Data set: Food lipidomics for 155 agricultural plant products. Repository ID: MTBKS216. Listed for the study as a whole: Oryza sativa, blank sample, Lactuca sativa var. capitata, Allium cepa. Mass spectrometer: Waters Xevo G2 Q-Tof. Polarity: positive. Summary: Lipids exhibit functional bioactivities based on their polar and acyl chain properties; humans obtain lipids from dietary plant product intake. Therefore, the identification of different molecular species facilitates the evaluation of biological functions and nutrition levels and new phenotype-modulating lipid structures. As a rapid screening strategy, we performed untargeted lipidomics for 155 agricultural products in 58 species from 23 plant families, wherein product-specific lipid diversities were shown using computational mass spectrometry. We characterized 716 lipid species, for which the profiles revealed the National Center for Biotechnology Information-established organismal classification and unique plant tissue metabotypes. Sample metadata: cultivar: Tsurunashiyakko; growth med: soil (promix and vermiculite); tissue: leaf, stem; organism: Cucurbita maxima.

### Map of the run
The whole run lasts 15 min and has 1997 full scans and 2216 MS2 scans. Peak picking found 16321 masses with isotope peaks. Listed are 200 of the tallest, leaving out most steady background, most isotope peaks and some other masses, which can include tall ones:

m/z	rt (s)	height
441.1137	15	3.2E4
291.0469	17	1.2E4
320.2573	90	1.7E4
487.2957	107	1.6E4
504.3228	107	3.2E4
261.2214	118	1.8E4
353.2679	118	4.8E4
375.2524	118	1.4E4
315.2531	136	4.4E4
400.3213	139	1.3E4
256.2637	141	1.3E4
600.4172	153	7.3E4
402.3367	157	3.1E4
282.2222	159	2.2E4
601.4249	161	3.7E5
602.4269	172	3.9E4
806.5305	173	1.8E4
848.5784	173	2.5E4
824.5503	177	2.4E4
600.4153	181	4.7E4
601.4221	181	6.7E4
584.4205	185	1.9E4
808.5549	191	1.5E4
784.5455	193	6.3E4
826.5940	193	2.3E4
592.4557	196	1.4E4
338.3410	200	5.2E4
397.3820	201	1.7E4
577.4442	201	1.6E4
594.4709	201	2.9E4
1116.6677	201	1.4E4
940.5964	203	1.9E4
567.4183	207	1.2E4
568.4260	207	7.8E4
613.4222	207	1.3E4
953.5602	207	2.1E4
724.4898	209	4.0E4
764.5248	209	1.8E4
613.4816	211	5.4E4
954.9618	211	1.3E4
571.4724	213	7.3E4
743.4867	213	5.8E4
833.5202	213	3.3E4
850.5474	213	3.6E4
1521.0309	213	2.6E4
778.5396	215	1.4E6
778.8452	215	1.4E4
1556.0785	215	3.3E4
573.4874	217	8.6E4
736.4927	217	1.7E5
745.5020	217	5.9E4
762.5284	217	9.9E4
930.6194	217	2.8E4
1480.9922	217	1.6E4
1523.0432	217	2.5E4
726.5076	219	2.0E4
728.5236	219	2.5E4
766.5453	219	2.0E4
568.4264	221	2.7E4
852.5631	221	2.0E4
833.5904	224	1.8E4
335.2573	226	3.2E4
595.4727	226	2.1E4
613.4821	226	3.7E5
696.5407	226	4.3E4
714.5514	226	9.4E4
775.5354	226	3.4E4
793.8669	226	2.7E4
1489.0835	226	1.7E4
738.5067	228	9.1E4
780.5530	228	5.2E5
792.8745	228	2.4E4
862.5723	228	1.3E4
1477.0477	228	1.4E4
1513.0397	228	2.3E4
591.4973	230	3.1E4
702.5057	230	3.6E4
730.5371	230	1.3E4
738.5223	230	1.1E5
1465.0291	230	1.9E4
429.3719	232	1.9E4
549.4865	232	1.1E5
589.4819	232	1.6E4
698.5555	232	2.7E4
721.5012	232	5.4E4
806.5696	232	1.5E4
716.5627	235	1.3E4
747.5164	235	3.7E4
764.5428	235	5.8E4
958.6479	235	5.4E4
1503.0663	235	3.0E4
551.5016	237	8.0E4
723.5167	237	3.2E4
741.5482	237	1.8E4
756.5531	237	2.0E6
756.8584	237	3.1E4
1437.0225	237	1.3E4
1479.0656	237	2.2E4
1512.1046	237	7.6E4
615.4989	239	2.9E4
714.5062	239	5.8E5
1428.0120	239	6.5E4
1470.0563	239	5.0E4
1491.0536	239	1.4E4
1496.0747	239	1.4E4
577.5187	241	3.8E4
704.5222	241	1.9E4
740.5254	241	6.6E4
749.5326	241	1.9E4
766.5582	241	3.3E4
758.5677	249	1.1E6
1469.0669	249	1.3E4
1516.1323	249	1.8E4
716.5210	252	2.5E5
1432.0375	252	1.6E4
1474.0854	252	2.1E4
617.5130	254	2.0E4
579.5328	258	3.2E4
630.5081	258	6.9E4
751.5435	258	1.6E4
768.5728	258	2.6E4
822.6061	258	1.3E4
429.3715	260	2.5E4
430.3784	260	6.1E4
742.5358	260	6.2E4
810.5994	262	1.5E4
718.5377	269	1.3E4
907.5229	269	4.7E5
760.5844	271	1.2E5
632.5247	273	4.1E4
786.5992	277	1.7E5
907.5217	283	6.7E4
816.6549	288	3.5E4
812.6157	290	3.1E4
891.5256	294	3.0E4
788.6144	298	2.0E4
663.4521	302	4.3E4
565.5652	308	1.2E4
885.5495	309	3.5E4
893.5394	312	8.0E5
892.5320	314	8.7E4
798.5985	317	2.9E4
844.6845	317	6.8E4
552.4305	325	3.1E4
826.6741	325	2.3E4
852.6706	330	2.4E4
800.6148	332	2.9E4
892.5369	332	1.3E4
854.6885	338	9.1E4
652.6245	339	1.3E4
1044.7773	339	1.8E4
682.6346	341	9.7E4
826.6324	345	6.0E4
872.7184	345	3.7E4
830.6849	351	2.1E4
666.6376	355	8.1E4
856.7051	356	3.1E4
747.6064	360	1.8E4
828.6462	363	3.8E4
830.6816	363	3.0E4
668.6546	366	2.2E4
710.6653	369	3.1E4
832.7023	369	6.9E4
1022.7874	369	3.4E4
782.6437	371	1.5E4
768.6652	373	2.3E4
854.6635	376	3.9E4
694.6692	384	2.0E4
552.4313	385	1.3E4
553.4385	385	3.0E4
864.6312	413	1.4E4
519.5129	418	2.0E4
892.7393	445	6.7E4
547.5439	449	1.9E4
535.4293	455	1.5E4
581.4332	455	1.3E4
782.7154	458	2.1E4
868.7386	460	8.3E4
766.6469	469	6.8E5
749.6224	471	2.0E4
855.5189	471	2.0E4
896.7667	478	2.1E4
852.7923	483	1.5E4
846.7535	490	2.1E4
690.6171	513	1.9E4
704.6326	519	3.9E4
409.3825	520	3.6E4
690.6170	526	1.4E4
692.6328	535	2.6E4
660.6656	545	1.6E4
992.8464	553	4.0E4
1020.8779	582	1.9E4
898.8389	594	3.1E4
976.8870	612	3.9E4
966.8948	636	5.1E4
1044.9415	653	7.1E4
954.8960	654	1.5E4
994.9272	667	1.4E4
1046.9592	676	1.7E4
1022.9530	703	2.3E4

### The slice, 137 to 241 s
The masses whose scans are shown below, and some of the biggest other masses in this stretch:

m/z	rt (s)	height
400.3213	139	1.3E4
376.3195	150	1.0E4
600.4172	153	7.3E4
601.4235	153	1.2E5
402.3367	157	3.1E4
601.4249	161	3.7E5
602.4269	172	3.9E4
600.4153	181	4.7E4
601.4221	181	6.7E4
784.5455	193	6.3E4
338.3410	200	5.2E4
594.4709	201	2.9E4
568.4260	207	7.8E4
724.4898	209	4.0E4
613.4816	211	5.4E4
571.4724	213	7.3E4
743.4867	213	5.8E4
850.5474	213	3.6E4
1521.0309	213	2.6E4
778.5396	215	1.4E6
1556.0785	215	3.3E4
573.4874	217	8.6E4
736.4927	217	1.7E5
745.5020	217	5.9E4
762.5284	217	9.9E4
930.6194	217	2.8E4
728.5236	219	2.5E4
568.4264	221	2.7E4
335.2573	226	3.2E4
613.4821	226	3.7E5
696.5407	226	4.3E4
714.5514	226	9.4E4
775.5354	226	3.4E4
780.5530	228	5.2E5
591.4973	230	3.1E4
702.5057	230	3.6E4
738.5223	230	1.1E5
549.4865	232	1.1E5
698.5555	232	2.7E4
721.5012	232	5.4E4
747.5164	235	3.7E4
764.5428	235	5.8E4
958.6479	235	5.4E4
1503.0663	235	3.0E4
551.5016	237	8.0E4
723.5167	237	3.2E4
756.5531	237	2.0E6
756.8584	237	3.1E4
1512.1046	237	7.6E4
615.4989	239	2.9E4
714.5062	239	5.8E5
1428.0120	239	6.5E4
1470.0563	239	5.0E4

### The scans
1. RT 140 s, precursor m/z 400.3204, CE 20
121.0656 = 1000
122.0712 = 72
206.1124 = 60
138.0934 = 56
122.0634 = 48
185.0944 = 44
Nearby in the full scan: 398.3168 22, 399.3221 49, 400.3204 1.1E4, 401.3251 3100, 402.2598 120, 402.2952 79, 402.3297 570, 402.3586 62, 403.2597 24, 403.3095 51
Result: Tentative composition C26H42NO2+. A better scan would help confirm this.
Fragment ions:
121.0656 C8H9O+
185.0944 C13H13O+

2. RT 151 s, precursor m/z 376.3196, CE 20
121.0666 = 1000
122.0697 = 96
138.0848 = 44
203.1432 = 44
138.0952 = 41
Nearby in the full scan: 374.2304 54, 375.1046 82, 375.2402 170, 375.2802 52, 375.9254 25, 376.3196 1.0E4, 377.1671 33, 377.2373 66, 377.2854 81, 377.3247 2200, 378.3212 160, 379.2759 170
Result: Ion formula C24H42NO2+; adduct and structure open.
Fragment ions:
121.0666 C8H9O+
203.1432 C14H19O+

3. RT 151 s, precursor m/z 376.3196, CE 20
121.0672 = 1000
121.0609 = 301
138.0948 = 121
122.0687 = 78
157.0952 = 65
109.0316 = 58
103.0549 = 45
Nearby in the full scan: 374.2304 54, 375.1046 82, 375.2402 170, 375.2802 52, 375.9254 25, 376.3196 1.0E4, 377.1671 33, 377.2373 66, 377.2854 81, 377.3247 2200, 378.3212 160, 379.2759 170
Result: Ion formula C24H42NO2+; adduct and structure open. A better scan would help confirm this. Much of the strong signal is not assigned to this ion.

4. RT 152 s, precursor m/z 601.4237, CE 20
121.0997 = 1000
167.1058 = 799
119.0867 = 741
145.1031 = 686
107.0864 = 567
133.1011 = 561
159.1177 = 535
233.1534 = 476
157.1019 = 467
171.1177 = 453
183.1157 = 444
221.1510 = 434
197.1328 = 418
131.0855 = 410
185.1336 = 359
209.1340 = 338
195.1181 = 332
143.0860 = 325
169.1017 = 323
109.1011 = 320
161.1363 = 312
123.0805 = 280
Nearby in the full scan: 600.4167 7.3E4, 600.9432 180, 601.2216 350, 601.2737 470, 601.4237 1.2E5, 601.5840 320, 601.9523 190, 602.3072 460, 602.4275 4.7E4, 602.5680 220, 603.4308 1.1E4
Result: Ion formula C40H57O4+; adduct and structure open. Likely class: Prenol lipids.
Fragment ions:
107.0864 C8H11+
109.1011 C8H13+
119.0867 C9H11+
123.0805 C8H11O+
131.0855 C10H11+
133.1011 C10H13+
143.0860 C11H11+
157.1019 C12H13+
159.1177 C12H15+
167.1058 C10H15O2+
169.1017 C13H13+
171.1177 C13H15+
183.1157 C14H15+
185.1336 C14H17+
195.1181 C15H15+
197.1328 C15H17+
209.1340 C16H17+
233.1534 C15H21O2+

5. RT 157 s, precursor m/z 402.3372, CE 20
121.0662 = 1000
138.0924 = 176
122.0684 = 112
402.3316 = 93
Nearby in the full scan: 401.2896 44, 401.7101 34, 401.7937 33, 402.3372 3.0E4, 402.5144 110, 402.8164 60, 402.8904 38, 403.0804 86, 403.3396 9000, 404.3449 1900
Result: Tentatively the lipid FA 18:1 amide of tyramine (C26H43NO2, [M+H]+).
Fragment ions:
121.0662 C8H9O+
138.0924 C8H12NO+

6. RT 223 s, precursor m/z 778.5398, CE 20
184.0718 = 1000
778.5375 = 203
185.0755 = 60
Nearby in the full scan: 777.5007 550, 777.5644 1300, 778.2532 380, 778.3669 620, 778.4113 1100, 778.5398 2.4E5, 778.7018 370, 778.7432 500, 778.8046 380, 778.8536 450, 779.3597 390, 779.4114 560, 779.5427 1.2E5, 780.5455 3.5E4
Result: Ion C44H77NO8P+, likely [M+H]+ of C44H76NO8P; structure open. Likely class: Glycerophospholipids.
Fragment ions:
184.0718 C5H15NO4P+
778.5375 C44H77NO8P+ (precursor)

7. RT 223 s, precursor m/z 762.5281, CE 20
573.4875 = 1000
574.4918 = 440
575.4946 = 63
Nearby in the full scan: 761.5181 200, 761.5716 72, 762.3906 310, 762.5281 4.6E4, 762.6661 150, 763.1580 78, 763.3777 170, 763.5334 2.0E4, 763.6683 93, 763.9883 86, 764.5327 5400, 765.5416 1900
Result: Ion formula C40H77NO10P+; adduct and structure open.
Fragment ions:
573.4875 C37H65O4+

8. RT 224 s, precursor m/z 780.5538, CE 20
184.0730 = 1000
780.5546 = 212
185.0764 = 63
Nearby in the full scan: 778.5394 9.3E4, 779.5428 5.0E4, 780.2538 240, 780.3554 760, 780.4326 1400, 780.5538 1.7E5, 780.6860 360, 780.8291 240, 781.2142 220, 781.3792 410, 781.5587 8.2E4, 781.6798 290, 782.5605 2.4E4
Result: Ion C44H79NO8P+, likely [M+H]+ of C44H78NO8P; structure open.
Fragment ions:
184.0730 C5H15NO4P+
780.5546 C44H79NO8P+ (precursor)

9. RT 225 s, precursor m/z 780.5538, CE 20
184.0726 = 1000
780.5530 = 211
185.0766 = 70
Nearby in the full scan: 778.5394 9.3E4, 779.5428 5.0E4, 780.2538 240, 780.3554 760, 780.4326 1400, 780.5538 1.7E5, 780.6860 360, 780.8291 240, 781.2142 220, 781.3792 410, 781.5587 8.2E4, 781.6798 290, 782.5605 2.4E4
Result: Ion C44H79NO8P+, likely [M+H]+ of C44H78NO8P; structure open.
Fragment ions:
184.0726 C5H15NO4P+
780.5530 C44H79NO8P+ (precursor)

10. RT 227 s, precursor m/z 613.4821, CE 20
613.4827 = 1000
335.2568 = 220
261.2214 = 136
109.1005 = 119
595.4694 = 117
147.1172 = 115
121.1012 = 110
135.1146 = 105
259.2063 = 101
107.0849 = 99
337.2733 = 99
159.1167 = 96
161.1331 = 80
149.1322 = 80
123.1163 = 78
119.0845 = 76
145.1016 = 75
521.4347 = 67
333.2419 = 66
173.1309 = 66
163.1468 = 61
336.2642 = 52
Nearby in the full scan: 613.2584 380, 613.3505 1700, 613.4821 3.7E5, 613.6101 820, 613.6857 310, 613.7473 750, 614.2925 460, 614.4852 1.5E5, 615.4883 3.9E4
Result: Ion C39H65O5+, likely [M+H]+ of C39H64O5; structure open. Likely class: Glycerolipids.
Fragment ions:
107.0849 C8H11+
109.1005 C8H13+
119.0845 C9H11+
123.1163 C9H15+
145.1016 C11H13+
147.1172 C11H15+
149.1322 C11H17+
159.1167 C12H15+
161.1331 C12H17+
163.1468 C12H19+
173.1309 C13H17+
259.2063 C18H27O+
261.2214 C18H29O+
333.2419 C21H33O3+
335.2568 C21H35O3+
337.2733 C21H37O3+
521.4347 C36H57O2+
595.4694 C39H63O4+
613.4827 C39H65O5+ (precursor)

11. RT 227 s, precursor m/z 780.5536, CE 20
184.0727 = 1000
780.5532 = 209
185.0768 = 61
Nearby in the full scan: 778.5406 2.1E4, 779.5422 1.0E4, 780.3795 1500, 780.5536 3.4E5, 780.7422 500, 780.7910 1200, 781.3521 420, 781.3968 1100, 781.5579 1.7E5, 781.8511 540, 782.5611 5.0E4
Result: Ion C44H79NO8P+, likely [M+H]+ of C44H78NO8P; structure open.
Fragment ions:
184.0727 C5H15NO4P+
780.5532 C44H79NO8P+ (precursor)

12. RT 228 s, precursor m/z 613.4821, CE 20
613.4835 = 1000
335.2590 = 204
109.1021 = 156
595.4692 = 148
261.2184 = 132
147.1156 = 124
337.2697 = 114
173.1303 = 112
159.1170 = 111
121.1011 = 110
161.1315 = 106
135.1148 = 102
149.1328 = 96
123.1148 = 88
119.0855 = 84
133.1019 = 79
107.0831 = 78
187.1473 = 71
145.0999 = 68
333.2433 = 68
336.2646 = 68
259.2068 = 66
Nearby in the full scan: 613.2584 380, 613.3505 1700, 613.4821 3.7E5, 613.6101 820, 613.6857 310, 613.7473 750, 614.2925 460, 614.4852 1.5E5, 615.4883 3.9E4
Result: Ion C39H65O5+, likely [M+H]+ of C39H64O5; structure open.
Fragment ions:
109.1021 C8H13+
119.0855 C9H11+
133.1019 C10H13+
145.0999 C11H13+
147.1156 C11H15+
149.1328 C11H17+
159.1170 C12H15+
161.1315 C12H17+
187.1473 C14H19+
259.2068 C18H27O+
261.2184 C18H29O+
333.2433 C21H33O3+
335.2590 C21H35O3+
595.4692 C39H63O4+
613.4835 C39H65O5+ (precursor)

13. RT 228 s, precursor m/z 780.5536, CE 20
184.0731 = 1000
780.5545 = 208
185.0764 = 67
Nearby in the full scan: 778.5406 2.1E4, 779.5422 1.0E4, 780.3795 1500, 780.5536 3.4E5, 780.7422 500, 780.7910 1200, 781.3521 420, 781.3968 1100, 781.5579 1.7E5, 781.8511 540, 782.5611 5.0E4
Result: Ion C44H79NO8P+, likely [M+H]+ of C44H78NO8P; structure open.
Fragment ions:
184.0731 C5H15NO4P+
780.5545 C44H79NO8P+ (precursor)

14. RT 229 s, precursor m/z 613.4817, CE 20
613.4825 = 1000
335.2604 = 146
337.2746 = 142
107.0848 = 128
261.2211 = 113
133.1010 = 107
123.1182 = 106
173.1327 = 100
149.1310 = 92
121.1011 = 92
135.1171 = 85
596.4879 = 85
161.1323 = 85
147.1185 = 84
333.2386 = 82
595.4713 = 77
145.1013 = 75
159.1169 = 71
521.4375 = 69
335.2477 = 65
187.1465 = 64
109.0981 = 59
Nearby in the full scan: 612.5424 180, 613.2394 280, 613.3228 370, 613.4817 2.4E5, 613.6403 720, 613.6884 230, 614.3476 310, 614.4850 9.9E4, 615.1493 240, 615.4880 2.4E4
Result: Ion C39H65O5+, likely [M+H]+ of C39H64O5; structure open. Likely class: Glycerolipids.
Fragment ions:
107.0848 C8H11+
123.1182 C9H15+
133.1010 C10H13+
135.1171 C10H15+
145.1013 C11H13+
147.1185 C11H15+
149.1310 C11H17+
159.1169 C12H15+
161.1323 C12H17+
173.1327 C13H17+
187.1465 C14H19+
261.2211 C18H29O+
335.2604 C21H35O3+
337.2746 C21H37O3+
521.4375 C36H57O2+
595.4713 C39H63O4+
613.4825 C39H65O5+ (precursor)

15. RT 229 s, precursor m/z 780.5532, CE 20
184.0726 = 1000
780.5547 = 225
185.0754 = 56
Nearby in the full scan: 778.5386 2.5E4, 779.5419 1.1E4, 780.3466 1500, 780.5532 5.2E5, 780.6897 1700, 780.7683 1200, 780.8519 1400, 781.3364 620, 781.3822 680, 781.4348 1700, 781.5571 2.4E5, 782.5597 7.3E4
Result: Ion C44H79NO8P+, likely [M+H]+ of C44H78NO8P; structure open.
Fragment ions:
184.0726 C5H15NO4P+
780.5547 C44H79NO8P+ (precursor)

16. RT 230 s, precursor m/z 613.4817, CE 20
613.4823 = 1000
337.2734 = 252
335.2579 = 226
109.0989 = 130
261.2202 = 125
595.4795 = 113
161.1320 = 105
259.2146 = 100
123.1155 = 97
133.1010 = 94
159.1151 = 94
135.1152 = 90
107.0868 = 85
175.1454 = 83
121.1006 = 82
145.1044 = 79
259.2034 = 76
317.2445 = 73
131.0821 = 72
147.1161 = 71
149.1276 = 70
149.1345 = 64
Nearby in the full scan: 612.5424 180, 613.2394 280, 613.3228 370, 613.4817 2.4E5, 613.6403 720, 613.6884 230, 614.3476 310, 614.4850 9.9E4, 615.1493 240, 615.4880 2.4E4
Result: Ion C39H65O5+, likely [M+H]+ of C39H64O5; structure open.
Fragment ions:
107.0868 C8H11+
123.1155 C9H15+
133.1010 C10H13+
135.1152 C10H15+
147.1161 C11H15+
159.1151 C12H15+
161.1320 C12H17+
259.2034 C18H27O+
261.2202 C18H29O+
317.2445 C21H33O2+
335.2579 C21H35O3+
337.2734 C21H37O3+
613.4823 C39H65O5+ (precursor)

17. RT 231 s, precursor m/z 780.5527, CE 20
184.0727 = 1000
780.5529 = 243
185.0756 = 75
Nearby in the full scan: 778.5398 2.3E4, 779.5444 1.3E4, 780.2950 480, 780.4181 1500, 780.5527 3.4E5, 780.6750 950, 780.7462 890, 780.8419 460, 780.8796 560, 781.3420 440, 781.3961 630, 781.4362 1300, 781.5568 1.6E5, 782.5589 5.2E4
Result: Ion C44H79NO8P+, likely [M+H]+ of C44H78NO8P; structure open.
Fragment ions:
184.0727 C5H15NO4P+
780.5529 C44H79NO8P+ (precursor)

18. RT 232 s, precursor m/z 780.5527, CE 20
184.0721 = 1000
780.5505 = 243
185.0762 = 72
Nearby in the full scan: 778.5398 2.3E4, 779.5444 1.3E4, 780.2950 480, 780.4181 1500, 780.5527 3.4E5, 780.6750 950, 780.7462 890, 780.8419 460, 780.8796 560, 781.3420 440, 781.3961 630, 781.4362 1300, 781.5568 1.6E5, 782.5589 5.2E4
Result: Ion C44H79NO8P+, likely [M+H]+ of C44H78NO8P; structure open.
Fragment ions:
184.0721 C5H15NO4P+
780.5505 C44H79NO8P+ (precursor)

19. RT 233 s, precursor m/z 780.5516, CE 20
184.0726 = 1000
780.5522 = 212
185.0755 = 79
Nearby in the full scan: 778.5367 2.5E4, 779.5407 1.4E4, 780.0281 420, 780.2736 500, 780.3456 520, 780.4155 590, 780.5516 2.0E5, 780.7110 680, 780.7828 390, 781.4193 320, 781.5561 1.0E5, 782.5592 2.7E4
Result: Ion C44H79NO8P+, likely [M+H]+ of C44H78NO8P; structure open.
Fragment ions:
184.0726 C5H15NO4P+
780.5522 C44H79NO8P+ (precursor)

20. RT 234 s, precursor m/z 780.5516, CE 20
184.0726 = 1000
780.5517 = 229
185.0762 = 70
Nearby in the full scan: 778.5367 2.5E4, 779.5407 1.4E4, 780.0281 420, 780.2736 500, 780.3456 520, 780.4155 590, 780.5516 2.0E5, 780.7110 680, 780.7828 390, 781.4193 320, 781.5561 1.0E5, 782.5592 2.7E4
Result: Ion C44H79NO8P+, likely [M+H]+ of C44H78NO8P; structure open.
Fragment ions:
184.0726 C5H15NO4P+
780.5517 C44H79NO8P+ (precursor)

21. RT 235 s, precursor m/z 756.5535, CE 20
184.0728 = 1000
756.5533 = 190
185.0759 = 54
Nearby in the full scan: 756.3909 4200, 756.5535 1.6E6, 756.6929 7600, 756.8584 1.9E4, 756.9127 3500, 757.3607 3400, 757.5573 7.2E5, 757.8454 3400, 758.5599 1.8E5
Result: [M+H]+ of PC 34:3, C42H78NO8P (rule-based lipid annotation).
Fragment ions:
184.0728 C5H15NO4P+
756.5533 C42H79NO8P+ (precursor)

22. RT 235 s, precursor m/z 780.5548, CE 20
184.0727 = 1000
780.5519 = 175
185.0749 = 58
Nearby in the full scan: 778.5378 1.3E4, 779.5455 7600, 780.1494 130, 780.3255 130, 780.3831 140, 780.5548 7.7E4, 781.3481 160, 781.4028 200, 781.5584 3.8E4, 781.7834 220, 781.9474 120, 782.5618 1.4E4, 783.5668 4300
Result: Ion C44H79NO8P+, likely [M+H]+ of C44H78NO8P; structure open.
Fragment ions:
184.0727 C5H15NO4P+
780.5519 C44H79NO8P+ (precursor)

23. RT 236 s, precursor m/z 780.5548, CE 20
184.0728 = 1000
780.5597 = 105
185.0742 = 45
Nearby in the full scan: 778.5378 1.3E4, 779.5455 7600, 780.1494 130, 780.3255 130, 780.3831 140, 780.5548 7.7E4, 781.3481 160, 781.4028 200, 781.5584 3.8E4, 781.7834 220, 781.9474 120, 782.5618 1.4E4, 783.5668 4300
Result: Ion C44H79NO8P+, likely [M+H]+ of C44H78NO8P; structure open.
Fragment ions:
184.0728 C5H15NO4P+
780.5597 C44H79NO8P+ (precursor)

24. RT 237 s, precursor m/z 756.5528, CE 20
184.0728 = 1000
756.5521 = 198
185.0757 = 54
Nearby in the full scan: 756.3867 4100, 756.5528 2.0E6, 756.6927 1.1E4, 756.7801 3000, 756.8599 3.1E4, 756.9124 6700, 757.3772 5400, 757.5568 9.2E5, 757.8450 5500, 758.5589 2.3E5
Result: Fragments are those of a phosphatidylcholine. Mass fits PC 34:3, C42H78NO8P, as [M+H]+.
Fragment ions:
184.0728 C5H15NO4P+
756.5521 C42H79NO8P+ (precursor)

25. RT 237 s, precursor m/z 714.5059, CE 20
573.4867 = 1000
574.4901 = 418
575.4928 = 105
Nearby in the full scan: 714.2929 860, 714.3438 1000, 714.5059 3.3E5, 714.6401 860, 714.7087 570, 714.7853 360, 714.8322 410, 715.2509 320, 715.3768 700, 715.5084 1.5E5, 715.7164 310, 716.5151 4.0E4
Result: phosphatidylethanolamine; PE 34:3; C39H72NO8P; [M+H]+. Sum composition; the individual chains are not resolved.
Fragment ions:
573.4867 C37H65O4+

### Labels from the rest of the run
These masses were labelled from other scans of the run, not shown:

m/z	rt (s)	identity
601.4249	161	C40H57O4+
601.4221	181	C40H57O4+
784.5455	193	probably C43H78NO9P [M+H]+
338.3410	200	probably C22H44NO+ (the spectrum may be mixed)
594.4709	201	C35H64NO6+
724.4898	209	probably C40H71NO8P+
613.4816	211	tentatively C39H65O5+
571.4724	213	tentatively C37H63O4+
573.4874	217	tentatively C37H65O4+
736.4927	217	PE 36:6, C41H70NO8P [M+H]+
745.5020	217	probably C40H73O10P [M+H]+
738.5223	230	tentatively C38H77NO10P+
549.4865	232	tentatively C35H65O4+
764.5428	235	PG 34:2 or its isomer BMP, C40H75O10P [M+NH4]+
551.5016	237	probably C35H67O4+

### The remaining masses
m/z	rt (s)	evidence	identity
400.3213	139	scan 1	tentatively C26H42NO2+
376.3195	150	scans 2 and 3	C24H42NO2+
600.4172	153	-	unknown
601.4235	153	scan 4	C40H57O4+
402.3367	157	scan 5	tentatively FA 18:1 amide of tyramine, C26H43NO2 [M+H]+
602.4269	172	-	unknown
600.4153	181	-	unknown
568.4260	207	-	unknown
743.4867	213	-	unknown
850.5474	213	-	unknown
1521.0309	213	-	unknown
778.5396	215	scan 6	probably C44H76NO8P [M+H]+
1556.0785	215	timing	probably [2M+H]+ of the molecule that gives 778.5396 (C44H76NO8P)
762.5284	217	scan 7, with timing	probably [M+NH4]+ of the molecule that gives 745.5020 (C40H73O10P)
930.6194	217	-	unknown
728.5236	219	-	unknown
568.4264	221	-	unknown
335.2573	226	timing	probably an in-source fragment of the molecule that gives 613.4821 (C39H64O5)
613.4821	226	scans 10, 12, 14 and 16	probably C39H64O5 [M+H]+
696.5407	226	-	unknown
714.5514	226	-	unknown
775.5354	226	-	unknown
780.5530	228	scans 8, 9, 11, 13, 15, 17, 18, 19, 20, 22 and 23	probably C44H78NO8P [M+H]+
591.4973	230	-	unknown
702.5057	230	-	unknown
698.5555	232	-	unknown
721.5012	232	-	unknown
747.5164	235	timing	probably [M+H]+ of the molecule that gives 764.5428 (PG 34:2 or its isomer BMP)
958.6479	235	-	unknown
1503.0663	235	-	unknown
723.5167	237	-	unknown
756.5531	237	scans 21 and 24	PC 34:3, C42H78NO8P [M+H]+
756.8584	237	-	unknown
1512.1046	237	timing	probably [2M+H]+ of the molecule that gives 756.5531 (PC 34:3)
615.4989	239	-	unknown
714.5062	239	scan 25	PE 34:3, C39H72NO8P [M+H]+
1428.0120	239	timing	probably [2M+H]+ of the molecule that gives 714.5062 (PE 34:3)
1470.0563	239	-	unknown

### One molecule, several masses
- At 215 s, 2 masses probably come from one molecule, C44H76NO8P: 778.5396 [M+H]+ and 1556.0785 [2M+H]+.
- At 217 s, 2 masses probably come from one molecule, C40H73O10P: 745.5020 [M+H]+ and 762.5284 [M+NH4]+.
- At 226 s, 2 masses probably come from one molecule, C39H64O5: 613.4821 [M+H]+ and 335.2573 fragment.
- At 235 s, 2 masses probably come from one molecule, PG 34:2 or its isomer BMP (C40H75O10P): 764.5428 [M+NH4]+ and 747.5164 [M+H]+.
- At 237 s, 2 masses probably come from one molecule, PC 34:3 (C42H78NO8P): 756.5531 [M+H]+ and 1512.1046 [2M+H]+.
- At 239 s, 2 masses probably come from one molecule, PE 34:3 (C39H72NO8P): 714.5062 [M+H]+ and 1428.0120 [2M+H]+.